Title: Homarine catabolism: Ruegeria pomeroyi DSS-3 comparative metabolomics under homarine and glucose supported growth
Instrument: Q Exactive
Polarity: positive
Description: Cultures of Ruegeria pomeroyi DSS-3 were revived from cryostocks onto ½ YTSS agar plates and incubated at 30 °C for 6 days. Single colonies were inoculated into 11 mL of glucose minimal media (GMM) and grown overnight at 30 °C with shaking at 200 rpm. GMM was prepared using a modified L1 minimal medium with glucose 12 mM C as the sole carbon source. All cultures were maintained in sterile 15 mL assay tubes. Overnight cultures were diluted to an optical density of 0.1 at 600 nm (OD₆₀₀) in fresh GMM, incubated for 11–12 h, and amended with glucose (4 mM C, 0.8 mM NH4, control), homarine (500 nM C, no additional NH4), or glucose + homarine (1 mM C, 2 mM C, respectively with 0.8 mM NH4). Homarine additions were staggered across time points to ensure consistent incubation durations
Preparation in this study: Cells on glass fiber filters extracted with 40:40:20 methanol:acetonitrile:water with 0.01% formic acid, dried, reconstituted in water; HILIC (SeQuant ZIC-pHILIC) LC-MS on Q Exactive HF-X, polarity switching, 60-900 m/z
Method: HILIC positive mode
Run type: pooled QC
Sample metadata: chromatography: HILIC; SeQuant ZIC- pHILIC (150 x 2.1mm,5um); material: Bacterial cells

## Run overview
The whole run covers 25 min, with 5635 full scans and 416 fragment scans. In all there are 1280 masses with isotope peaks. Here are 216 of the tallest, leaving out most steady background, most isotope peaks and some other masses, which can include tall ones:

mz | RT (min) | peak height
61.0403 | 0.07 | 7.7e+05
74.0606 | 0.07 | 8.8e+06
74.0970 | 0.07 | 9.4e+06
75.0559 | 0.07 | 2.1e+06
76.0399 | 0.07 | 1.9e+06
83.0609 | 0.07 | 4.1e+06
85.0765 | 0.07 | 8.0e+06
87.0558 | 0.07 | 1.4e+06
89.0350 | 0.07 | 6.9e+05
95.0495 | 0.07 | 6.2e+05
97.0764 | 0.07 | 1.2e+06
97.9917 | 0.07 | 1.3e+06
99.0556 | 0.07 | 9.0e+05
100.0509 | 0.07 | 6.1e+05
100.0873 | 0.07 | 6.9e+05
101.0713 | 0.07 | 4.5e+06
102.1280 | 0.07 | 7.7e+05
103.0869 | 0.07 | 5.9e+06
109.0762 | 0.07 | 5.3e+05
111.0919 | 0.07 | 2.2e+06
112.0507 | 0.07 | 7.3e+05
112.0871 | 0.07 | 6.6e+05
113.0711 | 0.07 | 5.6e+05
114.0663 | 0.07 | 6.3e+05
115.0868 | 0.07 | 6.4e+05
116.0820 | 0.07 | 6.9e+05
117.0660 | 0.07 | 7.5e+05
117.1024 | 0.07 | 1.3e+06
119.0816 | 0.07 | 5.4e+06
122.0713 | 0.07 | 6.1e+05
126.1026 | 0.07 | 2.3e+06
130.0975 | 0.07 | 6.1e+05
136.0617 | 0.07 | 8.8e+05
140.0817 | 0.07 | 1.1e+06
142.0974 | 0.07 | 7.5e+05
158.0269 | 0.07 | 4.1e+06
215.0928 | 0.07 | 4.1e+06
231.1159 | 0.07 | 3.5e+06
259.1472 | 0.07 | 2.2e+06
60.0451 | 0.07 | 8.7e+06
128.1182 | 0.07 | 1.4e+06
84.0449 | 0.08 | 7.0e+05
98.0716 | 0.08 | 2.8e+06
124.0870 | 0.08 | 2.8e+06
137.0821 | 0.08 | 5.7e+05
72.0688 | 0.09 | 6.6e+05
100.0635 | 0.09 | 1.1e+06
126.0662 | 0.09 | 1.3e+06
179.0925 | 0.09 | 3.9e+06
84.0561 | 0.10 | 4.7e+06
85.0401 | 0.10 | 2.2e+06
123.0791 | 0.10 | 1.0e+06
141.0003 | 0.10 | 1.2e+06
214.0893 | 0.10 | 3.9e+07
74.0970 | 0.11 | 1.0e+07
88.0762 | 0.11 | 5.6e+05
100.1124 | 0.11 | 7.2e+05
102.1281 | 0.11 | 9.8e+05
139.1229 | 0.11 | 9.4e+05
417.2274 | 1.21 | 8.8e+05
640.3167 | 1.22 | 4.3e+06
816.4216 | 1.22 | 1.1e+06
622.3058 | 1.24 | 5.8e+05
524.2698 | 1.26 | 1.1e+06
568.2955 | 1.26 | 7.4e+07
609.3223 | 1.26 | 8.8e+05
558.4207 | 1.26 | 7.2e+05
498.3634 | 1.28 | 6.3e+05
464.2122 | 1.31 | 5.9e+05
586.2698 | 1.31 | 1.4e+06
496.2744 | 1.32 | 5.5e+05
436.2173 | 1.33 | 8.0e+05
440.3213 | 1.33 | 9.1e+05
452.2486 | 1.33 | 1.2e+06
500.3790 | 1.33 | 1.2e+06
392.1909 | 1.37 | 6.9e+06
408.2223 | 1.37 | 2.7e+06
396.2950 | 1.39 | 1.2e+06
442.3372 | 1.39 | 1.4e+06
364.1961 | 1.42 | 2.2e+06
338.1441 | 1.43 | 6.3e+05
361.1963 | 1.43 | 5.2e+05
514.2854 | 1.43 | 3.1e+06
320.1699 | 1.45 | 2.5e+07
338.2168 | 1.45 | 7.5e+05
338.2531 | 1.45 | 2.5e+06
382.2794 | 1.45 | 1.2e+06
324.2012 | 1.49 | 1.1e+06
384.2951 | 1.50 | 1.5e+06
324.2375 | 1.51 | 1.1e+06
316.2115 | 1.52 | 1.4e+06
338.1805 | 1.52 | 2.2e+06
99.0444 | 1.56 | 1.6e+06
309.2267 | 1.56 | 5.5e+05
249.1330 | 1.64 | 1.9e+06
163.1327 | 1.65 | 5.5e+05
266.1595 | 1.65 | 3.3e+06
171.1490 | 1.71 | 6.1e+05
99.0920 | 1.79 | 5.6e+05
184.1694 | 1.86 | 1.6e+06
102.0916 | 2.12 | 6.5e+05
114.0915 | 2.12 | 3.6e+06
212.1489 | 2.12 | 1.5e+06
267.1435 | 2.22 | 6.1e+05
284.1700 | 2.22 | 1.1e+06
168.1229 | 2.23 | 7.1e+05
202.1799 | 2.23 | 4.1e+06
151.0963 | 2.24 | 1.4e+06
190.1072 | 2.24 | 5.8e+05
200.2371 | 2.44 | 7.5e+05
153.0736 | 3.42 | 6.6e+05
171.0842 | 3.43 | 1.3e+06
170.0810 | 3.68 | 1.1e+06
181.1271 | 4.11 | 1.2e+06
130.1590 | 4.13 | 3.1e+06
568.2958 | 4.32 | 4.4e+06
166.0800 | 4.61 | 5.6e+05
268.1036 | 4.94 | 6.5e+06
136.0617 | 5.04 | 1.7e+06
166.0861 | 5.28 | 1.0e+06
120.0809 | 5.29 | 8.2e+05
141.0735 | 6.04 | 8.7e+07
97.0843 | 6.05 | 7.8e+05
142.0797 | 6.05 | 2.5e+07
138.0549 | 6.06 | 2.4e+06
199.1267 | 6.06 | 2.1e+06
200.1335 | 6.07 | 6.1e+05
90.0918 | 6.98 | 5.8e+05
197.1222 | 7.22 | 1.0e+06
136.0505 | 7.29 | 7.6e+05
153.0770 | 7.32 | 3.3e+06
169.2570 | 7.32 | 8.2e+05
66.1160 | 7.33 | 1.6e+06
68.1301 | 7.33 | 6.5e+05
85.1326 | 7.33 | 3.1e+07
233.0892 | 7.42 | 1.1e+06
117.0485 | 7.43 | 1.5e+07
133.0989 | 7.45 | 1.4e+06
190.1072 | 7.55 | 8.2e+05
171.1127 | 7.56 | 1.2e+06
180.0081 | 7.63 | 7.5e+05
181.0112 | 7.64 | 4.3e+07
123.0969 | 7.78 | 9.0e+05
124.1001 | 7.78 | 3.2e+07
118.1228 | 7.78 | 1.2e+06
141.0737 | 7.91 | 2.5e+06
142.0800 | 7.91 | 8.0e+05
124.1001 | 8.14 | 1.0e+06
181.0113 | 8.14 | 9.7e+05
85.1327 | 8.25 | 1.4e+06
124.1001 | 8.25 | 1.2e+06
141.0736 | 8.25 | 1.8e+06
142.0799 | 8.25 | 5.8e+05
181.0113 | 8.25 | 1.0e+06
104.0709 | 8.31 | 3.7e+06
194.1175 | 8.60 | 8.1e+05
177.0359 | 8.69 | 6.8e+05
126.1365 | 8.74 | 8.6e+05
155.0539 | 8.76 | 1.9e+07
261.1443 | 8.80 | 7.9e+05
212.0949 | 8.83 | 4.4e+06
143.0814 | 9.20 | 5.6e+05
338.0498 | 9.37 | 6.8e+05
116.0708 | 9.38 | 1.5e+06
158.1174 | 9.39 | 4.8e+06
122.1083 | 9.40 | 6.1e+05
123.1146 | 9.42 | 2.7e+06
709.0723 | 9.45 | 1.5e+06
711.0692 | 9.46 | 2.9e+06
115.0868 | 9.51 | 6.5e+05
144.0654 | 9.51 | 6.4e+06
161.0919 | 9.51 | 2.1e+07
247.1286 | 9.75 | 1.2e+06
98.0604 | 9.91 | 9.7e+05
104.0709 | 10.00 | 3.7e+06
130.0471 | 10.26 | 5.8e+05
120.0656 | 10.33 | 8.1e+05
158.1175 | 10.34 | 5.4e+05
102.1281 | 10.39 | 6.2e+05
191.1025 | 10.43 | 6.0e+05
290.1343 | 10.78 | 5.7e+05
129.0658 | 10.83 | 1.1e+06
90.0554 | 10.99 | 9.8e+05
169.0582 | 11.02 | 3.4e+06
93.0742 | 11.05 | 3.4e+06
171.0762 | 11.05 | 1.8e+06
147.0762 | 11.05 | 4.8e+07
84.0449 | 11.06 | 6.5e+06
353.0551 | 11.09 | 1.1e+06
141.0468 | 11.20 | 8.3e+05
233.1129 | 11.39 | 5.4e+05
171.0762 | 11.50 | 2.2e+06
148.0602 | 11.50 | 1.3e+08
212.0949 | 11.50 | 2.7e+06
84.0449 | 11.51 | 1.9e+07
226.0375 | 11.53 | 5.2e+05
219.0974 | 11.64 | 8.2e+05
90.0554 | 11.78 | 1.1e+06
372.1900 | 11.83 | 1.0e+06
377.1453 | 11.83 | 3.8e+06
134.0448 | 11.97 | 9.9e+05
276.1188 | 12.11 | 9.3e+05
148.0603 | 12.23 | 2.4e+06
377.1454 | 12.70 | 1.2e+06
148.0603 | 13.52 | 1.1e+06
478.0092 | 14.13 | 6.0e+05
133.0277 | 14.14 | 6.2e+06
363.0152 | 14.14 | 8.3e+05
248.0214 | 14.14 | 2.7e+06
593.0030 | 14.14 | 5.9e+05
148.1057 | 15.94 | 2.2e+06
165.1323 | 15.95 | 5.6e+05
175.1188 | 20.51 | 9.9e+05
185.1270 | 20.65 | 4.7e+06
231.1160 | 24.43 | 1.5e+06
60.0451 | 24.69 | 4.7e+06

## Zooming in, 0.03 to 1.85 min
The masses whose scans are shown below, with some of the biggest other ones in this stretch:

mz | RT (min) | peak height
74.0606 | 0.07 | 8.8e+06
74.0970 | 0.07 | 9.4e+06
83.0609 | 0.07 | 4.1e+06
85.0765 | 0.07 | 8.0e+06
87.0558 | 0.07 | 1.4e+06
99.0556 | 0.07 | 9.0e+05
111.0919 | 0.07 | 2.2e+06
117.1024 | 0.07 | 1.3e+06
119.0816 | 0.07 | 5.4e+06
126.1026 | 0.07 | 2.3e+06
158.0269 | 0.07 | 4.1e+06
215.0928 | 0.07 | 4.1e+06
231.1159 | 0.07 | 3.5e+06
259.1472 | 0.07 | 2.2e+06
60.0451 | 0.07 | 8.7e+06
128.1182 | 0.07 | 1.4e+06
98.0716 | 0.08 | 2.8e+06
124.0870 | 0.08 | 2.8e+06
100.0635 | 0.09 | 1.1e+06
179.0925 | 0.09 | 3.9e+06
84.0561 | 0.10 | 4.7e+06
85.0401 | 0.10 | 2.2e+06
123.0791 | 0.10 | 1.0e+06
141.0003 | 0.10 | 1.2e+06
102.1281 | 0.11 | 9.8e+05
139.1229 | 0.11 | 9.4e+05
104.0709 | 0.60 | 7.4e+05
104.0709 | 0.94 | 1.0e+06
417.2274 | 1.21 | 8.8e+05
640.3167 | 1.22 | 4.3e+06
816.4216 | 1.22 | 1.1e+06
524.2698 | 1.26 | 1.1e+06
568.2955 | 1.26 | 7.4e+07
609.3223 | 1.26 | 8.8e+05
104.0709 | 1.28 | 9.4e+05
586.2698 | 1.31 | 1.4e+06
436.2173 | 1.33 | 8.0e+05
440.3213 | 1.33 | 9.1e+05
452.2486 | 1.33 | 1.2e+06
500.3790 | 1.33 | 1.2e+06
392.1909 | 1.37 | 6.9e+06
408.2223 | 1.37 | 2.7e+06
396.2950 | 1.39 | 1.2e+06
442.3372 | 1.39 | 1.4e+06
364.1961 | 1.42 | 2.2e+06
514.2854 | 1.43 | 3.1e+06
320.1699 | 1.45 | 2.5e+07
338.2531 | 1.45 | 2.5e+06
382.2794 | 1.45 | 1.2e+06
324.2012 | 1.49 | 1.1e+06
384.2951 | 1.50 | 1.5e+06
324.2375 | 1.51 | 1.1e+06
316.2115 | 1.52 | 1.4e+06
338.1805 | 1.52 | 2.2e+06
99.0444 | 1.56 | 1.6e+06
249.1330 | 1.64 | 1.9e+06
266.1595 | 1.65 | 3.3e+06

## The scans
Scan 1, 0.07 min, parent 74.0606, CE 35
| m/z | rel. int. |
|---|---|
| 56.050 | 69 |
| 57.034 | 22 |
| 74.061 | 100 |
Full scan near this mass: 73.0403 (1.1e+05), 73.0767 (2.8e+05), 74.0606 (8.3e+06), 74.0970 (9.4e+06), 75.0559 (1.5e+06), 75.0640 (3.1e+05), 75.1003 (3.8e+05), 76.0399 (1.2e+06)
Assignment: Tentative composition C3H8NO+. (p = 0.89) The spectrum may be mixed.
Annotated peaks: 56.050: C3H6N+ | 57.034: C3H5O+ | 74.061: C3H8NO+ precursor
Chance of each structure for C3H7NO [M+H]+: 2-aminoprop-2-en-1-ol, C=C(N)CO 0.15 | N-Methylacetamide, CNC(C)=O 0.11 | Propanamide, CCC(N)=O 0.09 | 3-aminoprop-2-en-1-ol, NC=CCO 0.08 | Aminoacetone, CC(=O)CN 0.07 | not listed 0.50

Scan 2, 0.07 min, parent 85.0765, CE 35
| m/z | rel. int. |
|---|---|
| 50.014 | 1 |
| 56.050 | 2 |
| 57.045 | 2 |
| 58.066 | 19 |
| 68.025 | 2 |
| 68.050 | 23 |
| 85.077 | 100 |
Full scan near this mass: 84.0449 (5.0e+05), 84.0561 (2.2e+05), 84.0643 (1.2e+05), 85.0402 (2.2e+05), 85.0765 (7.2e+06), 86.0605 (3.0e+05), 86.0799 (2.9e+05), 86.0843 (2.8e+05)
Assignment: Losses from the precursor: NH3 to 68.050, HCN to 58.066.

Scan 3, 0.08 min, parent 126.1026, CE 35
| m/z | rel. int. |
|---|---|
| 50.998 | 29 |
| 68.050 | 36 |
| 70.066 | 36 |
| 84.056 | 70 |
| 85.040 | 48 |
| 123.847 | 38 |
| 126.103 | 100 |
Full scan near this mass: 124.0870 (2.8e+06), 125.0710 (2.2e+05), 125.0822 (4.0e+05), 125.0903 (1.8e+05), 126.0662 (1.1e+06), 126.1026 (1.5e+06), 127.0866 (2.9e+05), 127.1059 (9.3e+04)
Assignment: Tentative composition C6H12N3+. (p = 0.86).
Annotated peaks: 68.050: C4H6N+ | 70.066: C4H8N+ | 84.056: C3H6N3+ | 126.103: C6H12N3+ precursor
Chance of each structure: 4-propan-2-yl-1H-1,2,4-triazine, CC(C)N1C=CNN=C1 as [M+H]+ 0.06 | 1-methyl-1-propyltriazol-1-ium, CCC[N+]1(C)C=CN=N1 as [M]+ 0.04 | not listed 0.90

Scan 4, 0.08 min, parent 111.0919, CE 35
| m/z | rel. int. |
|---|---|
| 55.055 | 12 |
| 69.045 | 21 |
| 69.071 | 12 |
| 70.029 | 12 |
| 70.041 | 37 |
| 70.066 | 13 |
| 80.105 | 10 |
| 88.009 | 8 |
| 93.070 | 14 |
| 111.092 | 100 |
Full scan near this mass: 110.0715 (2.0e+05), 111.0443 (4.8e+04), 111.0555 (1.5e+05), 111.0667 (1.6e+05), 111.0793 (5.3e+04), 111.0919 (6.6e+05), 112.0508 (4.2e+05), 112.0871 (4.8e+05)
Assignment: Tentative composition C6H11N2+. This scan alone may not settle the call.

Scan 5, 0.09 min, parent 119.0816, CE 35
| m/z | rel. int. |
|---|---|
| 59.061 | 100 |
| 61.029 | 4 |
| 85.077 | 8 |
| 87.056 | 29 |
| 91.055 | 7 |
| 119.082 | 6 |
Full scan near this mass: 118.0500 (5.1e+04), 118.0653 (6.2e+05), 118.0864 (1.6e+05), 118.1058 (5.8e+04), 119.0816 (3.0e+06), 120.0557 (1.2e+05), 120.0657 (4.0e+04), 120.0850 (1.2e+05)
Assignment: Tentative composition C4H11N2O2+. (p = 0.83).
Annotated peaks: 59.061: C2H7N2+ | 61.029: C2H5O2+ | 87.056: C3H7N2O+ | 119.082: C4H11N2O2+ precursor

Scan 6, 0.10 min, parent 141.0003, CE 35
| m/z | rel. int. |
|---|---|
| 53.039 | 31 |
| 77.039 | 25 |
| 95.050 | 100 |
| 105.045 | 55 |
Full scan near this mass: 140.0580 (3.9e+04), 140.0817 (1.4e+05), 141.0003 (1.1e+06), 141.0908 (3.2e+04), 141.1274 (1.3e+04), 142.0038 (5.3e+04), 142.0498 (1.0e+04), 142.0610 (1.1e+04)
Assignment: Ion formula C6H5O2S+; adduct and structure open. Some main peaks are unassigned, so the spectrum may be mixed.

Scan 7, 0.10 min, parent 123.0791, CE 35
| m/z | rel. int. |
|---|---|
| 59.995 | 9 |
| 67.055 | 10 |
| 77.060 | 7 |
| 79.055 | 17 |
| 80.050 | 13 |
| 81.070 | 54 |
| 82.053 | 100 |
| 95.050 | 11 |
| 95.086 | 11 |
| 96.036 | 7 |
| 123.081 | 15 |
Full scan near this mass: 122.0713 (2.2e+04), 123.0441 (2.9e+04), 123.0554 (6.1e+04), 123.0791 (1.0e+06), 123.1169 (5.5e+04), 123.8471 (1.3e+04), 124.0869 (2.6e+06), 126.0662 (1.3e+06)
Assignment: Ion formula C8H11O+; adduct and structure open.

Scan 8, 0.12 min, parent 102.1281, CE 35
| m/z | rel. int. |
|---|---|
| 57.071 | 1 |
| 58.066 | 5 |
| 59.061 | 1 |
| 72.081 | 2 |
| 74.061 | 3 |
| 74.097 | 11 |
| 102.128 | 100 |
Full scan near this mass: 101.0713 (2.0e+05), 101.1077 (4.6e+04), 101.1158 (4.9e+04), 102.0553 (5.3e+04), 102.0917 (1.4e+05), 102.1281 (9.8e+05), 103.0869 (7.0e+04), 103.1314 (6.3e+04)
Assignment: [M+H]+ of C6H15N, probably Triethylamine, CCN(CC)CC. (p = 0.75). Likely class: Organonitrogen compounds.
Annotated peaks: 57.071: C4H9+ | 58.066: C3H8N+ | 72.081: C4H10N+ | 74.097: C4H12N+ | 102.128: C6H16N+ precursor
Chance of each structure for C6H15N [M+H]+: Triethylamine, CCN(CC)CC 0.75 | not listed 0.25

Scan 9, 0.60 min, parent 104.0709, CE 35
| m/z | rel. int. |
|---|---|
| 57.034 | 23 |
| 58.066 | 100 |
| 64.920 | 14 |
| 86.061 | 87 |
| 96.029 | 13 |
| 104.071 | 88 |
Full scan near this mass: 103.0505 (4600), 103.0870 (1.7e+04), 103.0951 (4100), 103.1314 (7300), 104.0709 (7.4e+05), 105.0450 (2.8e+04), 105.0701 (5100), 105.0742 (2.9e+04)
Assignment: [M+H]+ of C4H9NO2; a weak lead is 3-aminoisobutanoic acid, CC(CN)C(=O)O or something close to it. (p = 0.57).
Annotated peaks: 57.034: C3H5O+ | 58.066: C3H8N+ | 86.061: C4H8NO+ | 104.071: C4H10NO2+ precursor
Chance of each structure for C4H9NO2 [M+H]+: 3-aminoisobutanoic acid, CC(CN)C(=O)O 0.35 | not listed 0.65

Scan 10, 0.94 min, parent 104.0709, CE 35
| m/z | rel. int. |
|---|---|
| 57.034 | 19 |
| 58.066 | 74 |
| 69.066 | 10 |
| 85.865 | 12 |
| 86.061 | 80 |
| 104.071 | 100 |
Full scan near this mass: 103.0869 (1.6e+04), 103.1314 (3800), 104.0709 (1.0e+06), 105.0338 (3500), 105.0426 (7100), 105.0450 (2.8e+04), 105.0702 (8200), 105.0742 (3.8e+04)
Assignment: [M+H]+ of C4H9NO2; a weak lead is 3-aminoisobutanoic acid, CC(CN)C(=O)O or something close to it. (p = 0.57).
Annotated peaks: 57.034: C3H5O+ | 58.066: C3H8N+ | 86.061: C4H8NO+ | 104.071: C4H10NO2+ precursor
Chance of each structure for C4H9NO2 [M+H]+: 3-aminoisobutanoic acid, CC(CN)C(=O)O 0.34 | not listed 0.66

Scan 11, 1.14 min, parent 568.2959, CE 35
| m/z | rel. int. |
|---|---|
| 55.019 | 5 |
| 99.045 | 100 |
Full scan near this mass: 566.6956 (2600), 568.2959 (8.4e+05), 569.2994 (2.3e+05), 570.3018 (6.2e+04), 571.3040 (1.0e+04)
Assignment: Likely formula C25H42O13 ([M+NH4]+, ion C25H46NO13+). (p = 0.86).
Annotated peaks: 55.019: C3H3O+ | 99.045: C5H7O2+

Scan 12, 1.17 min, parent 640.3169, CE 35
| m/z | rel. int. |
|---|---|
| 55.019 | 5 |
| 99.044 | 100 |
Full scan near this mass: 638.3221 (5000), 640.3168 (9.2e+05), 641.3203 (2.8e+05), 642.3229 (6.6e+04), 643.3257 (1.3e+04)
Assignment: Likely formula C28H46O15 ([M+NH4]+, ion C28H50NO15+). (p = 0.72).
Annotated peaks: 55.019: C3H3O+ | 99.044: C5H7O2+

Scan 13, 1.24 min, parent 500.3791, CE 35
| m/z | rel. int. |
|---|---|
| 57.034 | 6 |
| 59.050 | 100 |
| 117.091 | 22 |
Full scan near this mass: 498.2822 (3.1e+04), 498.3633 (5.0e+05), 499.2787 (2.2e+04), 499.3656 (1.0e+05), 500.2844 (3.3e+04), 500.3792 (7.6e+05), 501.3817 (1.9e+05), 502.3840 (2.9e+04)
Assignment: [M+NH4]+ of C24H50O9, probably PPG (8), CC(O)COC(C)COC(C)COC(C)COC(C)COC(C)COC(C)COC(C)CO. (p = 0.71). Likely class: Organooxygen compounds.
Annotated peaks: 57.034: C3H5O+ | 59.050: C3H7O+ | 117.091: C6H13O2+
Chance of each structure for C24H50O9 [M+NH4]+: PPG (8), CC(O)COC(C)COC(C)COC(C)COC(C)COC(C)COC(C)COC(C)CO 0.71 | CC(O)COC(C)COC(C)COC(C)COCC(C)OCC(C)OCC(C)OCC(C)O 0.06 | not listed 0.23

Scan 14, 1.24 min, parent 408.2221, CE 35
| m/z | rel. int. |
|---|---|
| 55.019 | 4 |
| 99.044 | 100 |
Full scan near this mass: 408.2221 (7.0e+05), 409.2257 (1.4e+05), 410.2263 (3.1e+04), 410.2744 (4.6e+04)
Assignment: Tentatively C=CC(=O)OCCOCCOCCOCCOCCOCCOC(=O)C=C (C18H30O9, [M+NH4]+). (p = 0.63). Likely class: Carboxylic acids and derivatives.
Annotated peaks: 55.019: C3H3O+ | 99.044: C5H7O2+
Chance of each structure for C18H30O9 [M+NH4]+: C=CC(=O)OCCOCCOCCOCCOCCOCCOC(=O)C=C 0.63 | C=CC(=O)OC(C)OCCOCCOCCOCCOC(C)OC(=O)C=C 0.05 | not listed 0.32

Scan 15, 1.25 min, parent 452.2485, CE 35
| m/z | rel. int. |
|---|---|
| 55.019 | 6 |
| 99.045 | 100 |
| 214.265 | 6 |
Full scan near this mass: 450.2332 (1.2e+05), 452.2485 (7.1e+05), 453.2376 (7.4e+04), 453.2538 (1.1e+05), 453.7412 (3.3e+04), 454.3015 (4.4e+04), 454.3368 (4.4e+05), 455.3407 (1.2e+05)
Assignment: [M+NH4]+ of C20H34O10, probably C=CC(=O)OCCOCCOCCOCCOCCOCCOCCOC(=O)C=C. (p = 0.74). Likely class: Carboxylic acids and derivatives.
Annotated peaks: 55.019: C3H3O+ | 99.045: C5H7O2+ (*CCOC(=O)C=C)
Chance of each structure for C20H34O10 [M+NH4]+: C=CC(=O)OCCOCCOCCOCCOCCOCCOCCOC(=O)C=C 0.74 | not listed 0.26

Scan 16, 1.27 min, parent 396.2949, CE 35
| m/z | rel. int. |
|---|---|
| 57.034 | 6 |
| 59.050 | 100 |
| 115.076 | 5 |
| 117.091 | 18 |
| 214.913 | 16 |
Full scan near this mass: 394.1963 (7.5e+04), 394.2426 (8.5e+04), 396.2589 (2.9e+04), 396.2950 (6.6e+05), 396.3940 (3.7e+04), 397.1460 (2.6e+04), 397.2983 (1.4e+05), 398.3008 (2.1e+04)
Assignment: Tentative composition C19H42NO7+. The call may need more than this one scan. (p = 0.71).
Annotated peaks: 57.034: C3H5O+ | 59.050: C3H7O+ | 115.076: C6H11O2+ | 117.091: C6H13O2+

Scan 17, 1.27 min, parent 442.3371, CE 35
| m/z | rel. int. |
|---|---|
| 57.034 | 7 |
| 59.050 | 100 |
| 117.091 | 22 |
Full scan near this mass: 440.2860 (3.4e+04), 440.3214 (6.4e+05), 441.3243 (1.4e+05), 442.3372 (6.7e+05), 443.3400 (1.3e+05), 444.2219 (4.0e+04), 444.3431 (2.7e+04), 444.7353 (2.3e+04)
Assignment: [M+NH4]+ of C21H44O8, probably PPG (7), CC(O)COC(C)COC(C)COC(C)COC(C)COC(C)COC(C)CO. (p = 0.83). Likely class: Organooxygen compounds.
Annotated peaks: 57.034: C3H5O+ | 59.050: C3H7O+ | 117.091: C6H13O2+
Chance of each structure for C21H44O8 [M+NH4]+: PPG (7), CC(O)COC(C)COC(C)COC(C)COC(C)COC(C)COC(C)CO 0.83 | CC(O)COCC(C)OCC(C)OCC(C)OCC(C)OCC(C)OCC(C)O 0.03 | not listed 0.14

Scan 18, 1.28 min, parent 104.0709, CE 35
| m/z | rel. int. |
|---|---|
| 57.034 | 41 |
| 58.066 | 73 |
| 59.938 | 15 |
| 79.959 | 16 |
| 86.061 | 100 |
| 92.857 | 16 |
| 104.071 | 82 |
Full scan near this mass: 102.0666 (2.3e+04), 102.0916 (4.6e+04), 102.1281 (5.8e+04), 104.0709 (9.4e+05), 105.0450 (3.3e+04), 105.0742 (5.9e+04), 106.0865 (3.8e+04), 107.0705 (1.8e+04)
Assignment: [M+H]+ of C4H9NO2; a weak lead is 3-aminoisobutanoic acid, CC(CN)C(=O)O or something close to it. (p = 0.55).
Annotated peaks: 57.034: C3H5O+ | 58.066: C3H8N+ | 86.061: C4H8NO+ | 104.071: C4H10NO2+ precursor
Chance of each structure for C4H9NO2 [M+H]+: 3-aminoisobutanoic acid, CC(CN)C(=O)O 0.34 | not listed 0.66

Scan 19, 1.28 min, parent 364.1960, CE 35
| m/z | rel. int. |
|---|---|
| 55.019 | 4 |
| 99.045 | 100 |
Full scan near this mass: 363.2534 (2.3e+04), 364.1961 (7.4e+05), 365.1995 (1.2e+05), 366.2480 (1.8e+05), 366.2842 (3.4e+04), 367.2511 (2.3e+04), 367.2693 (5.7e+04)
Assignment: [M+NH4]+ of C16H26O8, probably C=CC(=O)OCCOCCOCCOCCOCCOC(=O)C=C. (p = 0.77). Likely class: Carboxylic acids and derivatives.
Annotated peaks: 55.019: C3H3O+ | 99.045: C5H7O2+ (*CCOC(=O)C=C)
Chance of each structure for C16H26O8 [M+NH4]+: C=CC(=O)OCCOCCOCCOCCOCCOC(=O)C=C 0.77 | not listed 0.23

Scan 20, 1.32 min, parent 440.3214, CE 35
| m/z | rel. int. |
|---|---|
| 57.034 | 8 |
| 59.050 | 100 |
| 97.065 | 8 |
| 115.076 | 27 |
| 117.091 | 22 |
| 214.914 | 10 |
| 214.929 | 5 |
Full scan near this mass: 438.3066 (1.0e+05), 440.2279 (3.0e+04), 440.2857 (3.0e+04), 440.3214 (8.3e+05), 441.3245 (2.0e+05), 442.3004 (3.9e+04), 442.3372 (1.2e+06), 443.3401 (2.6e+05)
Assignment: Tentative composition C21H46NO8+. (p = 0.61).
Annotated peaks: 57.034: C3H5O+ | 59.050: C3H7O+ | 97.065: C6H9O+ | 115.076: C6H11O2+ | 117.091: C6H13O2+

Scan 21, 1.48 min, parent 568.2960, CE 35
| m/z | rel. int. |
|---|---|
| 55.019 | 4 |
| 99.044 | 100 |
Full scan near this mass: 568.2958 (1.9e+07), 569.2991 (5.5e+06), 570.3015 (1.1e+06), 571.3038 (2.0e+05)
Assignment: Likely formula C25H42O13 ([M+NH4]+, ion C25H46NO13+). (p = 0.86).
Annotated peaks: 55.019: C3H3O+ | 99.044: C5H7O2+

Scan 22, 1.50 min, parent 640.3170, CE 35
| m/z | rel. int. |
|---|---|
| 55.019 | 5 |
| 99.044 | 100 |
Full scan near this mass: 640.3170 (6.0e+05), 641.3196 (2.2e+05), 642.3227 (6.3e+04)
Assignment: Likely formula C28H46O15 ([M+NH4]+, ion C28H50NO15+). (p = 0.72).
Annotated peaks: 55.019: C3H3O+ | 99.044: C5H7O2+

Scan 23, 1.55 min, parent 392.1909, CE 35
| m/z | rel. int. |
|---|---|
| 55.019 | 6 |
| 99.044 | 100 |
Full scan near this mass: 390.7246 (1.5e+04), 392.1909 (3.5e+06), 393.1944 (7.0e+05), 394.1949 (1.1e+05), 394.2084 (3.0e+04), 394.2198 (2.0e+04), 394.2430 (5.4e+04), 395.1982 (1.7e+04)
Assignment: Likely formula C17H26O9 ([M+NH4]+, ion C17H30NO9+). (p = 0.95). Likely class: Carboxylic acids and derivatives.
Annotated peaks: 55.019: C3H3O+ | 99.044: C5H7O2+
Chance of each structure for C17H26O9 [M+NH4]+: C=CC(=O)OCCOCCOCCOCCOC(=O)CCOC(=O)C=C (in silico) 0.17 | not listed 0.83

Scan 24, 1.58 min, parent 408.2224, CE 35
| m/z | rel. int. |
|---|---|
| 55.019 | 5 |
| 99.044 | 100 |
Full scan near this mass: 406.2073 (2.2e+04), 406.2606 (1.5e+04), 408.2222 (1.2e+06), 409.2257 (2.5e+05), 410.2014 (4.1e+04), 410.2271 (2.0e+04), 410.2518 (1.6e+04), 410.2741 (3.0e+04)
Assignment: Tentatively C=CC(=O)OCCOCCOCCOCCOCCOCCOC(=O)C=C (C18H30O9, [M+NH4]+). (p = 0.63). Likely class: Carboxylic acids and derivatives.
Annotated peaks: 55.019: C3H3O+ | 99.044: C5H7O2+
Chance of each structure for C18H30O9 [M+NH4]+: C=CC(=O)OCCOCCOCCOCCOCCOCCOC(=O)C=C 0.63 | C=CC(=O)OC(C)OCCOCCOCCOCCOC(C)OC(=O)C=C 0.05 | not listed 0.32

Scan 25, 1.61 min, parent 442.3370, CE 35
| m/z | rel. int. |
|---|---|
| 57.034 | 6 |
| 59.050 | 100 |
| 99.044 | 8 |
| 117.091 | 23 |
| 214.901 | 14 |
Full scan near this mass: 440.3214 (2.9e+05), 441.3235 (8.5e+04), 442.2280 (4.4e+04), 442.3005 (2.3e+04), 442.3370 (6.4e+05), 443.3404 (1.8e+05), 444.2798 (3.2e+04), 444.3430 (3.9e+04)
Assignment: [M+NH4]+ of C21H44O8, probably PPG (7), CC(O)COC(C)COC(C)COC(C)COC(C)COC(C)COC(C)CO. (p = 0.82). Likely class: Organooxygen compounds.
Annotated peaks: 57.034: C3H5O+ | 59.050: C3H7O+ | 99.044: C5H7O2+ | 117.091: C6H13O2+
Chance of each structure for C21H44O8 [M+NH4]+: PPG (7), CC(O)COC(C)COC(C)COC(C)COC(C)COC(C)COC(C)CO 0.82 | CC(O)COCC(C)OCC(C)OCC(C)OCC(C)OCC(C)OCC(C)O 0.03 | not listed 0.15

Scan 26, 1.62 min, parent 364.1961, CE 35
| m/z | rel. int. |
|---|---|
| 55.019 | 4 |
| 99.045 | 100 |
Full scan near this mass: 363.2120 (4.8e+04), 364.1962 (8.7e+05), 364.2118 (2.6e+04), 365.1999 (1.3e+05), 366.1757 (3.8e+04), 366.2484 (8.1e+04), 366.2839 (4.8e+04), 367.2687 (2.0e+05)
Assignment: [M+NH4]+ of C16H26O8, probably C=CC(=O)OCCOCCOCCOCCOCCOC(=O)C=C. (p = 0.74). Likely class: Carboxylic acids and derivatives.
Annotated peaks: 55.019: C3H3O+ | 99.045: C5H7O2+ (*CCOC(=O)C=C)
Chance of each structure for C16H26O8 [M+NH4]+: C=CC(=O)OCCOCCOCCOCCOCCOC(=O)C=C 0.74 | not listed 0.26

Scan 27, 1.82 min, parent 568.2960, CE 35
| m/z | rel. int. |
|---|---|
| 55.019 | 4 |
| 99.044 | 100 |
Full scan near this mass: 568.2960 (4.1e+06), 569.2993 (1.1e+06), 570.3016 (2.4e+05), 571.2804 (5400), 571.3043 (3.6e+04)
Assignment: Likely formula C25H42O13 ([M+NH4]+, ion C25H46NO13+). (p = 0.86).
Annotated peaks: 55.019: C3H3O+ | 99.044: C5H7O2+

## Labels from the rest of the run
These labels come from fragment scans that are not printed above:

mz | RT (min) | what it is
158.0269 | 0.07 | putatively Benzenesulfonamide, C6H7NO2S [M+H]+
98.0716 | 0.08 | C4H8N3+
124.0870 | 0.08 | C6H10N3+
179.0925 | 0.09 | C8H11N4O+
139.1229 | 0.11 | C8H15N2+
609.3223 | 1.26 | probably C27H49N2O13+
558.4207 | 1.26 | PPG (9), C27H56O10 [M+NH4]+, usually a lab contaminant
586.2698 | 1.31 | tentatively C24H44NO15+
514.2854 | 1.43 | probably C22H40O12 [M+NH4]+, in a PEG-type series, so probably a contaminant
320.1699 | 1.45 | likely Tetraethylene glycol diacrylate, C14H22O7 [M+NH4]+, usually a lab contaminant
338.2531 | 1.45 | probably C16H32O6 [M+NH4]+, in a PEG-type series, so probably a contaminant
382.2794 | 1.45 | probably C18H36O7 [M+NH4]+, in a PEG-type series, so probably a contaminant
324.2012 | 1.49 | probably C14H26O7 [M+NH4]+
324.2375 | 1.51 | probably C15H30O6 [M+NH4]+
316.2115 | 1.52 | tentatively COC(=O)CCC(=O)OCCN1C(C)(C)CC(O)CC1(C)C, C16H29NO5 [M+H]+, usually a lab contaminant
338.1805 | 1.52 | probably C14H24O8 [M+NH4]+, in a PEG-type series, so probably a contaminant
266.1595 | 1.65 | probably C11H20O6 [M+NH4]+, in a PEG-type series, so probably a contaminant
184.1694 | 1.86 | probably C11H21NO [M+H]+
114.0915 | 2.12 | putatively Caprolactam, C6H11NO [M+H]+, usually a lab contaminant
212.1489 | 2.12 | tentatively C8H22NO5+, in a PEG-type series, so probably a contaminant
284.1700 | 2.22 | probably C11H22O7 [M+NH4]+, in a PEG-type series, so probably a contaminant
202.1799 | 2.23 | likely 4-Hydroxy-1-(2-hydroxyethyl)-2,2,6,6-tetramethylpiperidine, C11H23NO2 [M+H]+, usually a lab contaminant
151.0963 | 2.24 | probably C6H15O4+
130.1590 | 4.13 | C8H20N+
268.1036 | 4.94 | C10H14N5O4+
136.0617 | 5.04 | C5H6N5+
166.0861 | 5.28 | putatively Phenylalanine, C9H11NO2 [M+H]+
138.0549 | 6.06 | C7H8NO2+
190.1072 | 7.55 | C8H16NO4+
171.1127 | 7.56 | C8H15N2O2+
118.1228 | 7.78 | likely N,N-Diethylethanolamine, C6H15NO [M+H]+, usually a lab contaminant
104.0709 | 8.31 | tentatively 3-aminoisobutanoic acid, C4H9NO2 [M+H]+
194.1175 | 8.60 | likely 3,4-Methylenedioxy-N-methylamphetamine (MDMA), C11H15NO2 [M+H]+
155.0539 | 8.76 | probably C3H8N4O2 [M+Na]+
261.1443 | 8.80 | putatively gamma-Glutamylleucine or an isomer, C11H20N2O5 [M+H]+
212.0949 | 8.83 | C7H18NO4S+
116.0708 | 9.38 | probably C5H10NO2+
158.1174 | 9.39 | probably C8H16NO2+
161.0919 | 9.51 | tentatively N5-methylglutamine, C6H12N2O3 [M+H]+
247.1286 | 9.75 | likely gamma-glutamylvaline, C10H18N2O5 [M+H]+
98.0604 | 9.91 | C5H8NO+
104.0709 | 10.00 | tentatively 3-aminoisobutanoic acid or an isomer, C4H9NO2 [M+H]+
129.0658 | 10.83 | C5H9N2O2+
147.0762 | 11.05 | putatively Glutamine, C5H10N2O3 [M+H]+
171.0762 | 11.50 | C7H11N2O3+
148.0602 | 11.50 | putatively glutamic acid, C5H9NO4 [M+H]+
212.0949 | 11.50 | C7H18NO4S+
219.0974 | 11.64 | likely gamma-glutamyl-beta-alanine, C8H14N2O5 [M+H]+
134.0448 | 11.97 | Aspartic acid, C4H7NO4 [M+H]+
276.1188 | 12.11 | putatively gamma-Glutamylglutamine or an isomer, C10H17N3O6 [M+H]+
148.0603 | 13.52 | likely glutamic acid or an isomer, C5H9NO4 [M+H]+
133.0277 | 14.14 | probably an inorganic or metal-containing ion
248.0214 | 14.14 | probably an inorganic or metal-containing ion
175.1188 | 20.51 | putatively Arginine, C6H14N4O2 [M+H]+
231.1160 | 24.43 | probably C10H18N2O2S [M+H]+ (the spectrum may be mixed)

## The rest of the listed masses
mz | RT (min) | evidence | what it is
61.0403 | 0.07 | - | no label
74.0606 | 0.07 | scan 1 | tentatively C3H8NO+ (the spectrum may be mixed)
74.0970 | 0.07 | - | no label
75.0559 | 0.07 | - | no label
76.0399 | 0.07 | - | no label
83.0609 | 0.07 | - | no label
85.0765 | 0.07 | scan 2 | no label
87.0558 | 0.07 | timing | probably an in-source fragment of the molecule that gives 119.0816 (tentatively C4H11N2O2+)
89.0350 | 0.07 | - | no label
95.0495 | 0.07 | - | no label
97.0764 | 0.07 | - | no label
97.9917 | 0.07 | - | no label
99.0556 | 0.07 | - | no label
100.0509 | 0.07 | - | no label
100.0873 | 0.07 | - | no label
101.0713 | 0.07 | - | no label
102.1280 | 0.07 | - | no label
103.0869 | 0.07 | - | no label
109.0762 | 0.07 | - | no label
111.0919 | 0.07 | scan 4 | tentatively C6H11N2+
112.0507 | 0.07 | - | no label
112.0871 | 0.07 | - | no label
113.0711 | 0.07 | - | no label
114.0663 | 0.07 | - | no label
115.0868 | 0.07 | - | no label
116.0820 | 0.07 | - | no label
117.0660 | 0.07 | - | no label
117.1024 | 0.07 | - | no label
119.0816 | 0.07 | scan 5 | tentatively C4H11N2O2+
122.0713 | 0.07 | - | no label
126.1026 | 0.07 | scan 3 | tentatively C6H12N3+
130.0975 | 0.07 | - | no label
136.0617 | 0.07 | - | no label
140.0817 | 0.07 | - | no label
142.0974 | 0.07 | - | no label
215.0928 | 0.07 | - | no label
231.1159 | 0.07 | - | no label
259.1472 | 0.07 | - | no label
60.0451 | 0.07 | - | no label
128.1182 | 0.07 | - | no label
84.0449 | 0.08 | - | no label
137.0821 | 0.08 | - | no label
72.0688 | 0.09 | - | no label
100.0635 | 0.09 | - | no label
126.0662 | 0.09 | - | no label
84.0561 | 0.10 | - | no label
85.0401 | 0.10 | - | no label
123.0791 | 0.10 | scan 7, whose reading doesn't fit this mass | no label
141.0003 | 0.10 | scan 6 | probably C6H5O2S+ (the spectrum may be mixed)
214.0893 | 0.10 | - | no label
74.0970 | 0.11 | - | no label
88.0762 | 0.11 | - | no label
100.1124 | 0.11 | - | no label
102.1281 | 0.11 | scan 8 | likely Triethylamine, C6H15N [M+H]+, usually a lab contaminant
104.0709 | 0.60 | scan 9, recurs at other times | tentatively 3-aminoisobutanoic acid or an isomer, C4H9NO2 [M+H]+ (perhaps background, or a peak's tail)
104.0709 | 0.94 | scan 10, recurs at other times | tentatively 3-aminoisobutanoic acid or an isomer, C4H9NO2 [M+H]+ (perhaps background, or a peak's tail)
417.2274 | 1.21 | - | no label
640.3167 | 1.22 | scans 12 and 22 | probably C28H46O15 [M+NH4]+
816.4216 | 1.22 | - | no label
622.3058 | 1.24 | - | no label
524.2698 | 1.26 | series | probably an ethoxylated polymer, in a series with steps of C2H4O
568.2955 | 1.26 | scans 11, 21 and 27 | probably C25H42O13 [M+NH4]+, in a PEG-type series, so probably a contaminant
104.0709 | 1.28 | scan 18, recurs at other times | tentatively 3-aminoisobutanoic acid or an isomer, C4H9NO2 [M+H]+ (perhaps background, or a peak's tail)
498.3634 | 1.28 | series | probably an ethoxylated polymer, in a series with steps of C2H4O
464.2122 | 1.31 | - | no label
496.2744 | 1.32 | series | probably an ethoxylated polymer, in a series with steps of C2H4O
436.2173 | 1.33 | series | probably an ethoxylated polymer, in a series with steps of C2H4O
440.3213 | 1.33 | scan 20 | tentatively C21H46NO8+, in a PEG-type series, so probably a contaminant
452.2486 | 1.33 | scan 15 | likely C=CC(=O)OCCOCCOCCOCCOCCOCCOCCOC(=O)C=C, C20H34O10 [M+NH4]+, usually a lab contaminant
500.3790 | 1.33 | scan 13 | likely PPG (8), C24H50O9 [M+NH4]+, usually a lab contaminant
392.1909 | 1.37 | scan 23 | probably C17H26O9 [M+NH4]+, in a PEG-type series, so probably a contaminant
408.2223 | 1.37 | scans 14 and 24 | tentatively C=CC(=O)OCCOCCOCCOCCOCCOCCOC(=O)C=C, C18H30O9 [M+NH4]+, usually a lab contaminant
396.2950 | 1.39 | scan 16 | tentatively C19H42NO7+, in a PEG-type series, so probably a contaminant
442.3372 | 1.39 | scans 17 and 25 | likely PPG (7), C21H44O8 [M+NH4]+, usually a lab contaminant
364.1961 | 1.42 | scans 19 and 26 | likely C=CC(=O)OCCOCCOCCOCCOCCOC(=O)C=C, C16H26O8 [M+NH4]+, usually a lab contaminant
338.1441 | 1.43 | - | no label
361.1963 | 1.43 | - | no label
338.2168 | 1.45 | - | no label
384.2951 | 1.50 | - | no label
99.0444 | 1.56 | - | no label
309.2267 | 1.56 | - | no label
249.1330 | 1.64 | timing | probably [M+H]+ of the molecule that gives 266.1595 (C11H20O6), in a PEG-type series, so probably a contaminant
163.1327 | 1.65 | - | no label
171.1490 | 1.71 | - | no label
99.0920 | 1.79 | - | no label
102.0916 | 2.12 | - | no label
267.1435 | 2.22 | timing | probably [M+H]+ of the molecule that gives 284.1700 (C11H22O7), in a PEG-type series, so probably a contaminant
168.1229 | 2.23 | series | probably an ethoxylated polymer, in a series with steps of C2H4O
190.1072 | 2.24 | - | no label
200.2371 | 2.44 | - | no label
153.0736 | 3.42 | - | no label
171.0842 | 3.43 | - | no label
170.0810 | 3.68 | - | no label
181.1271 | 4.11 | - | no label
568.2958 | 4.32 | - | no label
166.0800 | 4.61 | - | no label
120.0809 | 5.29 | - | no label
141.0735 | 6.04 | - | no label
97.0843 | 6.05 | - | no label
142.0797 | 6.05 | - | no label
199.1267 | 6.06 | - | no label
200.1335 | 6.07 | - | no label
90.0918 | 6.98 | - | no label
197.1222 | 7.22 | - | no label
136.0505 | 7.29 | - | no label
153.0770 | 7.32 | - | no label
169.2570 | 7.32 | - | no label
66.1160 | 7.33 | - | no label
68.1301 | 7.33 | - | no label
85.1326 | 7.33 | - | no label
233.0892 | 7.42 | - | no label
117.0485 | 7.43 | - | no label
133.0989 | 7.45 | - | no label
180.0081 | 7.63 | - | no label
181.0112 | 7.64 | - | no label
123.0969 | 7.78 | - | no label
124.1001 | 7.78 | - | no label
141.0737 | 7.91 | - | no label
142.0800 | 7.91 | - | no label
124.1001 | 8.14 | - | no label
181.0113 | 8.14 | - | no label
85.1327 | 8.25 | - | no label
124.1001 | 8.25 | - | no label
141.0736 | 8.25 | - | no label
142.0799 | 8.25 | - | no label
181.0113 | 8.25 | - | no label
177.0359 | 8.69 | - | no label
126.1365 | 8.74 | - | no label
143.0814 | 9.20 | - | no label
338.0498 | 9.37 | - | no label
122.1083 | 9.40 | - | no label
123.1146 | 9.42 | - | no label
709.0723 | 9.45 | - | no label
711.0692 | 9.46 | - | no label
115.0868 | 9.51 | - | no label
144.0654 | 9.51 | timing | probably [M+H-NH3]+ of the molecule that gives 161.0919 (tentatively N5-methylglutamine)
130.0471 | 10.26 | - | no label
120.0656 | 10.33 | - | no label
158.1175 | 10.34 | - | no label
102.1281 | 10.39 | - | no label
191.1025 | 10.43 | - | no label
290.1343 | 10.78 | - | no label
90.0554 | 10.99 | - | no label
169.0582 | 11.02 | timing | probably [M+Na]+ of the molecule that gives 147.0762 (putatively Glutamine)
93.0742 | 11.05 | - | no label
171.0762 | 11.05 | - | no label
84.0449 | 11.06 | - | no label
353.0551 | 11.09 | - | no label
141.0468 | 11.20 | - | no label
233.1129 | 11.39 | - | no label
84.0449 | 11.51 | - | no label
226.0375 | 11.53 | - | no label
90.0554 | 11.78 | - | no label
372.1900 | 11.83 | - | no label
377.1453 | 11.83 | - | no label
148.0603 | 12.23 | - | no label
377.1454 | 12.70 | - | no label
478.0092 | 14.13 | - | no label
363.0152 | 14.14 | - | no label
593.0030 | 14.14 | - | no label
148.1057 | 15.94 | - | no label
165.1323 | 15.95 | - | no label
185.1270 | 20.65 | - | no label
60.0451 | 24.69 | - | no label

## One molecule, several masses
- At 1.65 min, 2 masses probably come from one molecule, C11H20O6, in a PEG-type series, so probably a contaminant: 266.1595 [M+NH4]+ and 249.1330 [M+H]+.
- At 2.22 min, 2 masses probably come from one molecule, C11H22O7, in a PEG-type series, so probably a contaminant: 284.1700 [M+NH4]+ and 267.1435 [M+H]+.
- At 9.51 min, 2 masses probably come from one molecule, tentatively N5-methylglutamine (C6H12N2O3): 161.0919 [M+H]+ and 144.0654 [M+H-NH3]+.
- At 11.05 min, 2 masses probably come from one molecule, putatively Glutamine (C5H10N2O3): 147.0762 [M+H]+ and 169.0582 [M+Na]+.